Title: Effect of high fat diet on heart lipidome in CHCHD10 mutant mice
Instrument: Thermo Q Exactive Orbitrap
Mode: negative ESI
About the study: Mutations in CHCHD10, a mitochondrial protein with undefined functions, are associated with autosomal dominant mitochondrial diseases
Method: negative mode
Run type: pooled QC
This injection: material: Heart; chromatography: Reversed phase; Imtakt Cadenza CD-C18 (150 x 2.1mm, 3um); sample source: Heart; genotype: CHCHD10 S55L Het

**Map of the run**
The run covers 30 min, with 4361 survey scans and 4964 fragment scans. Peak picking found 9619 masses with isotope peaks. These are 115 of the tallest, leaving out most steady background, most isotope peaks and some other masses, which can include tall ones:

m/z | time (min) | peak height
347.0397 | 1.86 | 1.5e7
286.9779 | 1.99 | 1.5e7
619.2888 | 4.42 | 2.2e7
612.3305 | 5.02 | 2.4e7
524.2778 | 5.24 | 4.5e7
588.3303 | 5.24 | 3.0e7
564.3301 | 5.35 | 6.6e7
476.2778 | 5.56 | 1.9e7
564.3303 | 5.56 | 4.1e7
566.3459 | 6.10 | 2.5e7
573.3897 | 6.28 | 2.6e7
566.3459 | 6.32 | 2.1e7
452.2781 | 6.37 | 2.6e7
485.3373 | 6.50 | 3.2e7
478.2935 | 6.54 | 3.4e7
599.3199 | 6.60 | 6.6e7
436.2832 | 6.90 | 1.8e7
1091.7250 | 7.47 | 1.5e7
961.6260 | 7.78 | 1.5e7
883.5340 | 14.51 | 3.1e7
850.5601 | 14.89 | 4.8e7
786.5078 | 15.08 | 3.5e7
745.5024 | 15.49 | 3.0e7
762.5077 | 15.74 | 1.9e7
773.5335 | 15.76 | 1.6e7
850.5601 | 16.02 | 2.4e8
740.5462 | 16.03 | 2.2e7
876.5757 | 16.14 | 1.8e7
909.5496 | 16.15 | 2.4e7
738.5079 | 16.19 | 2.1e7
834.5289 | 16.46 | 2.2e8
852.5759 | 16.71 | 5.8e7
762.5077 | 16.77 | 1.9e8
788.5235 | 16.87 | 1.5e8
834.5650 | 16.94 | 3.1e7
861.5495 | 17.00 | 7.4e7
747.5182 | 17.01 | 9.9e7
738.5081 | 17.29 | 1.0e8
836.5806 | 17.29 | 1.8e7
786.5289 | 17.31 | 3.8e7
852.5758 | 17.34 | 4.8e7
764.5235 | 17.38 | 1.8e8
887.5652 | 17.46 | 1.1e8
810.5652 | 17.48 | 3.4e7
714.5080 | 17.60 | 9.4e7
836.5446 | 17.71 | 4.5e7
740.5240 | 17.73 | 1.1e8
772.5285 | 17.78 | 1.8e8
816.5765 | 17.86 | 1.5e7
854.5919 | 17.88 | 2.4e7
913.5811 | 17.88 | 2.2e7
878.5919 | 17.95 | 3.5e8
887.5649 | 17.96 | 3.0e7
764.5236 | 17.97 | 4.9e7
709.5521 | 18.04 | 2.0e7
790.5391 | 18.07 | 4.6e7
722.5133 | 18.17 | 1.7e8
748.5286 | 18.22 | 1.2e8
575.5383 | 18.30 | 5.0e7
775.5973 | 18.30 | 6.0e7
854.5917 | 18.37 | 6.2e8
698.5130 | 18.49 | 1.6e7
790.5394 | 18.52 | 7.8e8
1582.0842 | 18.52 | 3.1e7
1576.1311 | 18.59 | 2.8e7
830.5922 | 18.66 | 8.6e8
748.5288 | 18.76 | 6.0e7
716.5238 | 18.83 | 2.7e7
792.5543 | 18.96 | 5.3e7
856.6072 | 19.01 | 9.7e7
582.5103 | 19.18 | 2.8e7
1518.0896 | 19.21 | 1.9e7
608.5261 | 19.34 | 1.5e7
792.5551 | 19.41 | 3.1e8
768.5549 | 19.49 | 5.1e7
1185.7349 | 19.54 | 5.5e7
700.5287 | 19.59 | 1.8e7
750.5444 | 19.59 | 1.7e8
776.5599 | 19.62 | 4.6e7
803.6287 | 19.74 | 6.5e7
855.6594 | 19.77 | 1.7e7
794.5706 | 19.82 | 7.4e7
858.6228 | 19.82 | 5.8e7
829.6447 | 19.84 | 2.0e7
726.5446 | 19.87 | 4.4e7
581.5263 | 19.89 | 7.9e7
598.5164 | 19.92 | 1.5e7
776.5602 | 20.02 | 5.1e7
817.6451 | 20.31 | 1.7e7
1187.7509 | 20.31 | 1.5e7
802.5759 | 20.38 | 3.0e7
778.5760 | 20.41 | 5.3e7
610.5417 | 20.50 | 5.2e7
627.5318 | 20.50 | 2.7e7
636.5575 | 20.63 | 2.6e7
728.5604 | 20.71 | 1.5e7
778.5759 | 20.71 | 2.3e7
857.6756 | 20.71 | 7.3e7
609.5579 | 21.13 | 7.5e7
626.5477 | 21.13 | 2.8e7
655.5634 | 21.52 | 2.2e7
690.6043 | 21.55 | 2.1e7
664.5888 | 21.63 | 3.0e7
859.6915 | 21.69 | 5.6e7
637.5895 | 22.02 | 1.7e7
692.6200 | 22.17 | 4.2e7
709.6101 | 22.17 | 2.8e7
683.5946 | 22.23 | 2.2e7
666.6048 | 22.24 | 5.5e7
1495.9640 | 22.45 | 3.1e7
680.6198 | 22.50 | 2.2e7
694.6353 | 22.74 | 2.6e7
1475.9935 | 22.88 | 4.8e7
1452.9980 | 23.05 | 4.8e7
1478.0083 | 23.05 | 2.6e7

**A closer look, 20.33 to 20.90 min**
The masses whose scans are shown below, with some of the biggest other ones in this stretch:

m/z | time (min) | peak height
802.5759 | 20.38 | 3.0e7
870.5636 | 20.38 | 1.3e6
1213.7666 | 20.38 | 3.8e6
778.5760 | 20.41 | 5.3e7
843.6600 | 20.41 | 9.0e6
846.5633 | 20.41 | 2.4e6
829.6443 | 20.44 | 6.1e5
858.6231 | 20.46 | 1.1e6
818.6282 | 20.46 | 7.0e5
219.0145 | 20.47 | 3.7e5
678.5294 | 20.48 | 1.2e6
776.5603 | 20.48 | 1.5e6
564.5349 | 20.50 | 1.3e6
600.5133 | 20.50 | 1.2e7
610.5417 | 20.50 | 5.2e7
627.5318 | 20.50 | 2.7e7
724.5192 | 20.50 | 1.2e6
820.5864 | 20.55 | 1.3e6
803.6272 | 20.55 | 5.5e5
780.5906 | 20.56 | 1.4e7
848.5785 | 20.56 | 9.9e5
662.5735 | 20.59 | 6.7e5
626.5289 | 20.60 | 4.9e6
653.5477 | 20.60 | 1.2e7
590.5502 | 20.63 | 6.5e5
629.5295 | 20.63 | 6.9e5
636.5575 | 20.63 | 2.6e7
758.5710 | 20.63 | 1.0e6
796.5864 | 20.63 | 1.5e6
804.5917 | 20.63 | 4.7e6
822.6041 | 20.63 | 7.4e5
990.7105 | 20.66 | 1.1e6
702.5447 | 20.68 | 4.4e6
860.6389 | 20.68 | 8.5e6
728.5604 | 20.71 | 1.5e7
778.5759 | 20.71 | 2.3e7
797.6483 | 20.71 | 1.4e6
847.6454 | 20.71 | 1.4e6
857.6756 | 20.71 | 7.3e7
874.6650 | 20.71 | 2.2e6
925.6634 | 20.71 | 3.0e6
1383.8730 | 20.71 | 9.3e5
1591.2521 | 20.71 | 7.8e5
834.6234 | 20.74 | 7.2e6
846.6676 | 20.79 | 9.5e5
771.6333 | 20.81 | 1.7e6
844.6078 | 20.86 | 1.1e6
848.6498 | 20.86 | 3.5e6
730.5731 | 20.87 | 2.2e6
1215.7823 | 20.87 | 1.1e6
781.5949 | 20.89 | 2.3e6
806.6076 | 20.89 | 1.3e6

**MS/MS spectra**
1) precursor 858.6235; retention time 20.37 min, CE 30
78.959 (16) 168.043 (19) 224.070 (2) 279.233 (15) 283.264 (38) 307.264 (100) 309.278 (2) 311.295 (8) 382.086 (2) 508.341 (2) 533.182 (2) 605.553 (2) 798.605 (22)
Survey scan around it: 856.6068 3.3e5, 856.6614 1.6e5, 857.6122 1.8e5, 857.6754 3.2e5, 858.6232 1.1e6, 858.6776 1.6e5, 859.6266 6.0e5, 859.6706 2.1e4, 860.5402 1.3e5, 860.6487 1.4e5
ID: Assigned product ions: 311.295 C20H39O2-, 307.264 C20H35O2-, 283.264 C18H35O2-, 279.233 C18H31O2-, 168.043 C4H11NO4P-, 78.959 O3P-. [M+HCOO]- of PC 18:0_20:2, C46H88NO8P (rule-based lipid annotation). Chain lengths come from the fragments; sn-positions and double-bond positions are open.

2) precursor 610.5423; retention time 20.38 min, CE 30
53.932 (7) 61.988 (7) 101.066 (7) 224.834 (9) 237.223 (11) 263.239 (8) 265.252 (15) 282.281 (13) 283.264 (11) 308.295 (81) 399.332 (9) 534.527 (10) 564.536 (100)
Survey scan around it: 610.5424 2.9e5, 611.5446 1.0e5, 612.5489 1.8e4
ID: Fragment formulas: 564.536 C36H70NO3-, 308.295 C20H38NO-, 282.281 C18H36NO-. The ion is C37H72NO5-. (p = 1.00) Class: Sphingolipids.

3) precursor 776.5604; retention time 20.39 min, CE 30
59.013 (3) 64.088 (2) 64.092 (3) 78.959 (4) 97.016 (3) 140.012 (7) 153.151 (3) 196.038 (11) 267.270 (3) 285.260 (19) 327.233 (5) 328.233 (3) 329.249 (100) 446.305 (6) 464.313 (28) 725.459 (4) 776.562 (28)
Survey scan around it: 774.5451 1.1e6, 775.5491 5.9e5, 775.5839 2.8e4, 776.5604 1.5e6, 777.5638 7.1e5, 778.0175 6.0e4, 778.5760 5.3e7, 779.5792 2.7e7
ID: Peaks explained: 329.249 C22H33O2-, 196.038 C5H11NO5P-, 140.012 C2H7NO4P-. Ion C45H79NO7P-, likely [M-H]- of C45H80NO7P; structure open. (p = 0.99) Class: Glycerophospholipids.

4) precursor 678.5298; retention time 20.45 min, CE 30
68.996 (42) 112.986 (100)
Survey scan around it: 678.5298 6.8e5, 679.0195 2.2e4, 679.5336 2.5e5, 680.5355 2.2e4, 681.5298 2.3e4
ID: Elutes with scan 2, and together they fit one molecule, C36H71NO3, as [M+HCOO]- there and [M+HCOO+HCOONa]- here. The ion is then C38H73NNaO7-.

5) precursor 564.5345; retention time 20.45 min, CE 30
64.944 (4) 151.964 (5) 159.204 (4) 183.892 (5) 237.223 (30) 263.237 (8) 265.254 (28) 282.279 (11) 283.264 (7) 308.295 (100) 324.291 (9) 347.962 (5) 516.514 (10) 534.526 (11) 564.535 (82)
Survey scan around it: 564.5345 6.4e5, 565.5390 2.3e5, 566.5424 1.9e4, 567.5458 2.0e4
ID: Elutes with scan 2, and together they fit one molecule, C36H71NO3, as [M+HCOO]- there and [M-H]- here. Assigned product ions: 308.295 C20H38NO-, 265.254 C18H33O-, 237.223 C16H29O-. Lipid Cer 36:1;O2 (C36H71NO3, [M-H]-), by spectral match.

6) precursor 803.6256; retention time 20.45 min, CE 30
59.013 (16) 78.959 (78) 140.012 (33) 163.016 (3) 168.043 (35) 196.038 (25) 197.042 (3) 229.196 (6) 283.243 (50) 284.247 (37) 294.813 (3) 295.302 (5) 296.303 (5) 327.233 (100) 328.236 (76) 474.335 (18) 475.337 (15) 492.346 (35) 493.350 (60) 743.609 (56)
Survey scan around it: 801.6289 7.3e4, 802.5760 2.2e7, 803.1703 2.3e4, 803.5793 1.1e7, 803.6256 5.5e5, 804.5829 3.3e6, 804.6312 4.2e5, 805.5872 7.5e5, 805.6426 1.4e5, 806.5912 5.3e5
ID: Likely the lipid SM 38:1;O2 (C43H87N2O6P, [M+HCOO]-). This scan alone may not settle the call. (p = 0.80) The spectrum may be mixed.

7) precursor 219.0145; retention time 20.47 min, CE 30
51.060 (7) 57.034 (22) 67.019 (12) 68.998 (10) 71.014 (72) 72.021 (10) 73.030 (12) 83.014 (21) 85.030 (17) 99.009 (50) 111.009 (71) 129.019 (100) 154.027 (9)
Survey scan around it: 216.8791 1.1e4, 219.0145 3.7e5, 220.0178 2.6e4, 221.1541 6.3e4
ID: Fragments: 129.019 C5H5O4-, 111.009 C5H3O3-, 71.014 C3H3O2-. The ion is C7H7O8-. (p = 0.99)

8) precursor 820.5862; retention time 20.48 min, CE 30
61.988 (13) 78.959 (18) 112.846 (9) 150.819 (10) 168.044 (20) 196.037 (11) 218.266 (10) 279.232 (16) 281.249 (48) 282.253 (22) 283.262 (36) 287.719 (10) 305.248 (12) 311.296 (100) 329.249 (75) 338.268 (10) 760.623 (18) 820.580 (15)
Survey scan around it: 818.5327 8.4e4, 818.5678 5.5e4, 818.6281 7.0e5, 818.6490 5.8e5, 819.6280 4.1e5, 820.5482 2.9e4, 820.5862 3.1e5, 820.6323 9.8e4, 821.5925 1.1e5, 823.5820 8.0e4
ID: Assigned product ions: 329.249 C22H33O2-, 311.296 C20H39O2-. Fragments are those of a phosphatidylethanolamine. Mass fits PE 20:0_22:5, C47H84NO8P, as [M-H]-.

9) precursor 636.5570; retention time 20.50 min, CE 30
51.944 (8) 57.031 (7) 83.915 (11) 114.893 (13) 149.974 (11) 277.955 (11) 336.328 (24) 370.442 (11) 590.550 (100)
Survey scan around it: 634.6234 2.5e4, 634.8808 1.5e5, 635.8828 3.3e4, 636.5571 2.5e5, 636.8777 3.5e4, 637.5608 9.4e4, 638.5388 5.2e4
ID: The ion is C39H74NO5-. (p = 0.92)

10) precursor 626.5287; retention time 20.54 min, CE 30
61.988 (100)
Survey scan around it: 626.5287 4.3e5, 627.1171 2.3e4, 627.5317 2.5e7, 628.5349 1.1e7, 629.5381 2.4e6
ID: Comes out with scan 9, and together they fit one molecule, C38H73NO3, as [M+HCOO]- there and [M+Cl]- here. Without that clue: No confident match or formula.

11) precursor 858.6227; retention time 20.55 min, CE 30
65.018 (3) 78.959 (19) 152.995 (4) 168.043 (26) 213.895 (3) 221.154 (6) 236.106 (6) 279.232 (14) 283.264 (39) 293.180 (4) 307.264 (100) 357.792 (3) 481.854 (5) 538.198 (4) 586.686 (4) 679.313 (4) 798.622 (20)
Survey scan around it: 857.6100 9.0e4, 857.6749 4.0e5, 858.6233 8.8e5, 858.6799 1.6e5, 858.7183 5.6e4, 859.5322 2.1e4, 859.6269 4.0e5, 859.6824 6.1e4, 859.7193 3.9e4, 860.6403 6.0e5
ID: Assigned product ions: 307.264 C20H35O2-, 283.264 C18H35O2-, 236.106 C9H19NO4P-, 221.154 C14H21O2-, 168.043 C4H11NO4P-, 78.959 O3P-. [M+HCOO]- of PC 38:2, C46H88NO8P. (p = 0.91)

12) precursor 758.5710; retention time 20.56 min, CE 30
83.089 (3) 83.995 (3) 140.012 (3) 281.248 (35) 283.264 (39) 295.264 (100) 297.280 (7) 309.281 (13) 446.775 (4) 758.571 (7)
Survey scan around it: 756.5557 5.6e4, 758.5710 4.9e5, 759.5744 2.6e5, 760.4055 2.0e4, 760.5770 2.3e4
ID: Assigned ions: 295.264 C19H35O2-, 283.264 C18H35O2-. [M-H]- of PE 18:0_19:1, C42H82NO8P (rule-based lipid annotation). Chain lengths come from the fragments; sn-positions and double-bond positions are open.

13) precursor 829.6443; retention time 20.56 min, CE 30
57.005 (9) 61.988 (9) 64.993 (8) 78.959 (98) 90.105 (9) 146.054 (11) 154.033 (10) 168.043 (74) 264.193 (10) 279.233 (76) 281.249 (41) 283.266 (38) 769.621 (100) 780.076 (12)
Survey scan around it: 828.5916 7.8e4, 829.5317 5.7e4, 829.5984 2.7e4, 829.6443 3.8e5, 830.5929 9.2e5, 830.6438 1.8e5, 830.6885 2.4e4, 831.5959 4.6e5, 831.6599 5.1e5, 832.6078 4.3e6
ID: Fragment formulas: 769.621 C44H86N2O6P-, 279.233 C18H31O2-, 168.043 C4H11NO4P-, 78.959 O3P-. Fragments are those of a sphingomyelin. Mass fits SM 40:2;O2, C45H89N2O6P, as [M+HCOO]-.

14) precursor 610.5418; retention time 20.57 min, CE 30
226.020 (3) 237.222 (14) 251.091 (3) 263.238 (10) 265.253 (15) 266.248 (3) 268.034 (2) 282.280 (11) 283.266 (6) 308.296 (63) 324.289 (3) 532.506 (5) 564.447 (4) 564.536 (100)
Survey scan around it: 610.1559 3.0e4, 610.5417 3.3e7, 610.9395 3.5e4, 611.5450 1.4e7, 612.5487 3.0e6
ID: Comes out with scan 5, and together they fit one molecule, C36H71NO3, as [M-H]- there and [M+HCOO]- here. That would make the ion C37H72NO5-.

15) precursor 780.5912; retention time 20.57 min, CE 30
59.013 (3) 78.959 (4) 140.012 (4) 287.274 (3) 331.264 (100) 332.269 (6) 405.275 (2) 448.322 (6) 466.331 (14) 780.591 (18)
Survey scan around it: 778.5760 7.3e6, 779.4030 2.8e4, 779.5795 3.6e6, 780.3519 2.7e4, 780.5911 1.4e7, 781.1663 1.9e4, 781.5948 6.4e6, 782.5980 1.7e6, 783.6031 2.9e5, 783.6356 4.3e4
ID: Assigned product ions: 466.331 C23H49NO6P-, 331.264 C22H35O2-, 140.012 C2H7NO4P-. Likely the lipid PE O-40:4 (C45H84NO7P, [M-H]-). (p = 0.81)

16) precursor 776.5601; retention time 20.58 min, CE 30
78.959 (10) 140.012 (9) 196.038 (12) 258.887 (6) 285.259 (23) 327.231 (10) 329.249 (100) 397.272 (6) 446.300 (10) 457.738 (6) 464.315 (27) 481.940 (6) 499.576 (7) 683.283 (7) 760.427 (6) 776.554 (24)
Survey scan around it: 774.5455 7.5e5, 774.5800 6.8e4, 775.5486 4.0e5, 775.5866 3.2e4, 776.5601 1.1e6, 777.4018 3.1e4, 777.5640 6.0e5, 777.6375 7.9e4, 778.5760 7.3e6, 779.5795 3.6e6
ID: Assigned ions: 464.315 C23H47NO6P-, 329.249 C22H33O2-. Ion C45H79NO7P-, likely [M-H]- of C45H80NO7P; structure open. (p = 0.97) Class: Glycerophospholipids.

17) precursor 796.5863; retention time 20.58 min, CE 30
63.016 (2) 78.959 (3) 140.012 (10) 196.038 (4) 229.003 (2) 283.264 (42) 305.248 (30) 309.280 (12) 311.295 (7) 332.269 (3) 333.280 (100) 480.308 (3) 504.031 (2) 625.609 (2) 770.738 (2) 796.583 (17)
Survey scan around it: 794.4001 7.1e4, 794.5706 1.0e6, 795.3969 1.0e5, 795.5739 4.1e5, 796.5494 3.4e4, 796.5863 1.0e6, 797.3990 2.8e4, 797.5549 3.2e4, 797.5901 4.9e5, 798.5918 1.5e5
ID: Assigned product ions: 333.280 C22H37O2-, 309.280 C20H37O2-, 305.248 C20H33O2-, 283.264 C18H35O2-. PE 18:0_22:3, C45H84NO8P, [M-H]-; phosphatidylethanolamine by its class-specific fragments. Double-bond positions are not determined.

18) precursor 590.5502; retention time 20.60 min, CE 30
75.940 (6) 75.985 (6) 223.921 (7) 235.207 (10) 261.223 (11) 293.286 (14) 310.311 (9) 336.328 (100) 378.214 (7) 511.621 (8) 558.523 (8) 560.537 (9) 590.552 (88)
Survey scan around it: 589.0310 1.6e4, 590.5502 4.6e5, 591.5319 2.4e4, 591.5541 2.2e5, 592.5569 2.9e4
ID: Elutes with scan 9, and the two masses fit one molecule, C38H73NO3, as [M+HCOO]- there and [M-H]- here. Assigned ions: 336.328 C22H42NO-, 261.223 C18H29O-, 235.207 C16H27O-. Tentatively the lipid Cer 38:2;O2 (C38H73NO3, [M-H]-). (p = 0.62)

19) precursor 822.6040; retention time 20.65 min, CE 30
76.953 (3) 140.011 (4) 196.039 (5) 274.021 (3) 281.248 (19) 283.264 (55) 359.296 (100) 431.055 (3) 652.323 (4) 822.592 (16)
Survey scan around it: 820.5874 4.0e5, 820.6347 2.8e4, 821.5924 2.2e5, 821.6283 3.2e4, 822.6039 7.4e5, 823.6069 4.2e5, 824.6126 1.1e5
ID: Assigned ions: 359.296 C24H39O2-, 283.264 C18H35O2-, 281.248 C18H33O2-. [M-H]- of PE 18:0_24:4, C47H86NO8P (rule-based lipid annotation).

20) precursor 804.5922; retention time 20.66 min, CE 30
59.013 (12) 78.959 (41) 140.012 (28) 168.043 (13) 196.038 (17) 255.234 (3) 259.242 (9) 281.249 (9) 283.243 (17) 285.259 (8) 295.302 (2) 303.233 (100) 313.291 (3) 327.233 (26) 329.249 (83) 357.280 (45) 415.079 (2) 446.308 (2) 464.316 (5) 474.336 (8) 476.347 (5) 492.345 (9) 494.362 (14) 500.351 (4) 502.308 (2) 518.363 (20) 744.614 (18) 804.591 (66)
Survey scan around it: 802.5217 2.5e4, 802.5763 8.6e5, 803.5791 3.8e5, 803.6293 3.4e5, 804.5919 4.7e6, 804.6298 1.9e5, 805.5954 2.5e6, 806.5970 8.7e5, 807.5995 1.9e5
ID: Assigned ions: 357.280 C24H37O2-, 329.249 C22H33O2-, 327.233 C22H31O2-, 303.233 C20H31O2-, 140.012 C2H7NO4P-, 78.959 O3P-. Ion C47H83NO7P-, likely [M-H]- of C47H84NO7P; structure open. (p = 0.96) Class: Glycerophospholipids.

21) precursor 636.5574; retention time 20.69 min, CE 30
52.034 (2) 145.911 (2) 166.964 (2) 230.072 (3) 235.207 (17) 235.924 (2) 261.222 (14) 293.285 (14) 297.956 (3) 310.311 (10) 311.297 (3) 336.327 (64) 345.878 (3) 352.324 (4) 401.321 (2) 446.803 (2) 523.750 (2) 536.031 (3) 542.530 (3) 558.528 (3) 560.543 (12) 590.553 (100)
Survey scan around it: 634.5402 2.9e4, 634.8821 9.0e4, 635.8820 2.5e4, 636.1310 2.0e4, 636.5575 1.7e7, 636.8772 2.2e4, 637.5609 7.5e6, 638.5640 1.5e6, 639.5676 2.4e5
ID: Appears at about the same time as scan 18, and together they fit one molecule, C38H73NO3, as [M-H]- there and [M+HCOO]- here. That would make the ion C39H74NO5-.

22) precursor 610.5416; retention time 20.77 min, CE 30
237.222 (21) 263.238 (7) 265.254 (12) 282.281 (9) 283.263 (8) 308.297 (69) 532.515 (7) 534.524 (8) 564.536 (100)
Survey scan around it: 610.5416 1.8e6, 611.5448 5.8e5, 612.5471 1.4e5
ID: This mass peaks at the same time as that of scan 5, and together they fit one molecule, C36H71NO3, as [M-H]- there and [M+HCOO]- here. The ion is then C37H72NO5-.

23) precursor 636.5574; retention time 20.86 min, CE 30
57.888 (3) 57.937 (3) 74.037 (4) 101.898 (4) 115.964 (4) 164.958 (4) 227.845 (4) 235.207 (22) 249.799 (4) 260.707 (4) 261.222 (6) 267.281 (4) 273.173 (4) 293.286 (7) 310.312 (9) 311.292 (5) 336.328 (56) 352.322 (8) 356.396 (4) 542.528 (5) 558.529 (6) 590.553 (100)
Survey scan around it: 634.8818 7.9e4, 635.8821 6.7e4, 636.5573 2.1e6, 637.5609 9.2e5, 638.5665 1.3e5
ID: This mass peaks at the same time as that of scan 18, and the two masses fit one molecule, C38H73NO3, as [M-H]- there and [M+HCOO]- here. The ion is then C39H74NO5-.

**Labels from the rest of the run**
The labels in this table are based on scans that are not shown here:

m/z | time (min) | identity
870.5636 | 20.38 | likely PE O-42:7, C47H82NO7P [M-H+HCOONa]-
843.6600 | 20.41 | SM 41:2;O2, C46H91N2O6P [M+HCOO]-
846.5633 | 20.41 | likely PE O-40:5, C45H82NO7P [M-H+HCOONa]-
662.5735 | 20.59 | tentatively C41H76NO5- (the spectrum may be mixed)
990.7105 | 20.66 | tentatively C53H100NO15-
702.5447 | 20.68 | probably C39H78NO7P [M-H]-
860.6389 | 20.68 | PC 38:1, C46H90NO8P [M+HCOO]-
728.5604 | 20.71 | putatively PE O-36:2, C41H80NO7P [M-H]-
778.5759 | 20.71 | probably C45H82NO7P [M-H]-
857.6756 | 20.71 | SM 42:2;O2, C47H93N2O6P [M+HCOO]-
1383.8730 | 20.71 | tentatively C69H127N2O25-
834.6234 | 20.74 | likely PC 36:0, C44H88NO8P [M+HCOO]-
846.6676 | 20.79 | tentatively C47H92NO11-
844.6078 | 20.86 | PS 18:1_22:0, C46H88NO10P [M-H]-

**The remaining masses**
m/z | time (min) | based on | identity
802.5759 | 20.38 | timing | probably [M-H]- of the molecule that gives 870.5636 (likely PE O-42:7)
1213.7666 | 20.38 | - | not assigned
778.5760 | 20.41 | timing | probably [M-H]- of the molecule that gives 846.5633 (likely PE O-40:5)
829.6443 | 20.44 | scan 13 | SM 40:2;O2, C45H89N2O6P [M+HCOO]-
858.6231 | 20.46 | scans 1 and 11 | PC 18:0_20:2, C46H88NO8P [M+HCOO]-
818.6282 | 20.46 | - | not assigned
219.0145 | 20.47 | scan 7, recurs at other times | C7H7O8- (perhaps background, or a peak's tail)
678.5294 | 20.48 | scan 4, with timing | probably C38H73NNaO7-, though it may just be [M+CF3COO]- of the molecule that gives 564.5349 (putatively Cer 36:1;O2)
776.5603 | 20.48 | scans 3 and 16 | probably C45H80NO7P [M-H]-
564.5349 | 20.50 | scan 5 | putatively Cer 36:1;O2, C36H71NO3 [M-H]-
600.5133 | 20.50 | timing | probably [M+Cl]- of the molecule that gives 564.5349 (putatively Cer 36:1;O2)
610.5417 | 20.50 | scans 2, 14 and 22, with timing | probably [M+HCOO]- of the molecule that gives 564.5349 (putatively Cer 36:1;O2)
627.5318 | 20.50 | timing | probably [M+NO3]- of the molecule that gives 564.5349 (putatively Cer 36:1;O2)
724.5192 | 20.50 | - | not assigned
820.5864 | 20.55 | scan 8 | PE 20:0_22:5, C47H84NO8P [M-H]-
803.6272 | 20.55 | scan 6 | likely SM 38:1;O2, C43H87N2O6P [M+HCOO]- (the spectrum may be mixed)
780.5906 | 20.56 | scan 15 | likely PE O-40:4, C45H84NO7P [M-H]-
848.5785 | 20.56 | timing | probably [M-H+HCOONa]- of the molecule that gives 780.5906 (likely PE O-40:4)
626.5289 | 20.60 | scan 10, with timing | probably [M+Cl]- of the molecule that gives 590.5502 (tentatively Cer 38:2;O2)
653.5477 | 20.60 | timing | probably [M+NO3]- of the molecule that gives 590.5502 (tentatively Cer 38:2;O2)
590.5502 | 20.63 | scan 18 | tentatively Cer 38:2;O2, C38H73NO3 [M-H]-
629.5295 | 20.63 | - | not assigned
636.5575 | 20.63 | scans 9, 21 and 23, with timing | probably [M+HCOO]- of the molecule that gives 590.5502 (tentatively Cer 38:2;O2)
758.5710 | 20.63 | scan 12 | PE 18:0_19:1, C42H82NO8P [M-H]-
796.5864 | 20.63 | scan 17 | PE 18:0_22:3, C45H84NO8P [M-H]-
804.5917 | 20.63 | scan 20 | probably C47H84NO7P [M-H]-
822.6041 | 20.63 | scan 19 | PE 18:0_24:4, C47H86NO8P [M-H]-
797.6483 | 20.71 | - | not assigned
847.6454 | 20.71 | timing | probably [M+Cl]- of the molecule that gives 857.6756 (SM 42:2;O2)
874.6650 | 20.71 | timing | probably [M+NO3]- of the molecule that gives 857.6756 (SM 42:2;O2)
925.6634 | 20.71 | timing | probably [M+HCOO+HCOONa]- of the molecule that gives 857.6756 (SM 42:2;O2)
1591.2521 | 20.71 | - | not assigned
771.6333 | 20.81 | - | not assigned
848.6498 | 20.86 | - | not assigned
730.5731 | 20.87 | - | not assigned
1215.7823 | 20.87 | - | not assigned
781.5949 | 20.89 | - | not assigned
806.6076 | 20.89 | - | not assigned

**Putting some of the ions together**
- At 20.38 min, 2 masses probably come from one molecule, likely PE O-42:7 (C47H82NO7P): 870.5636 [M-H+HCOONa]- and 802.5759 [M-H]-.
- At 20.41 min, 2 masses probably come from one molecule, likely PE O-40:5 (C45H82NO7P): 846.5633 [M-H+HCOONa]- and 778.5760 [M-H]-.
- At 20.50 min, 4 masses probably come from one molecule, putatively Cer 36:1;O2 (C36H71NO3): 564.5349 [M-H]-, 610.5417 [M+HCOO]-, 600.5133 [M+Cl]- and 627.5318 [M+NO3]-.
- At 20.56 min, 2 masses probably come from one molecule, likely PE O-40:4 (C45H84NO7P): 780.5906 [M-H]- and 848.5785 [M-H+HCOONa]-.
- At 20.63 min, 4 masses probably come from one molecule, tentatively Cer 38:2;O2 (C38H73NO3): 590.5502 [M-H]-, 636.5575 [M+HCOO]-, 626.5289 [M+Cl]- and 653.5477 [M+NO3]-.
- At 20.71 min, 4 masses probably come from one molecule, SM 42:2;O2 (C47H93N2O6P): 857.6756 [M+HCOO]-, 847.6454 [M+Cl]-, 874.6650 [M+NO3]- and 925.6634 [M+HCOO+HCOONa]-.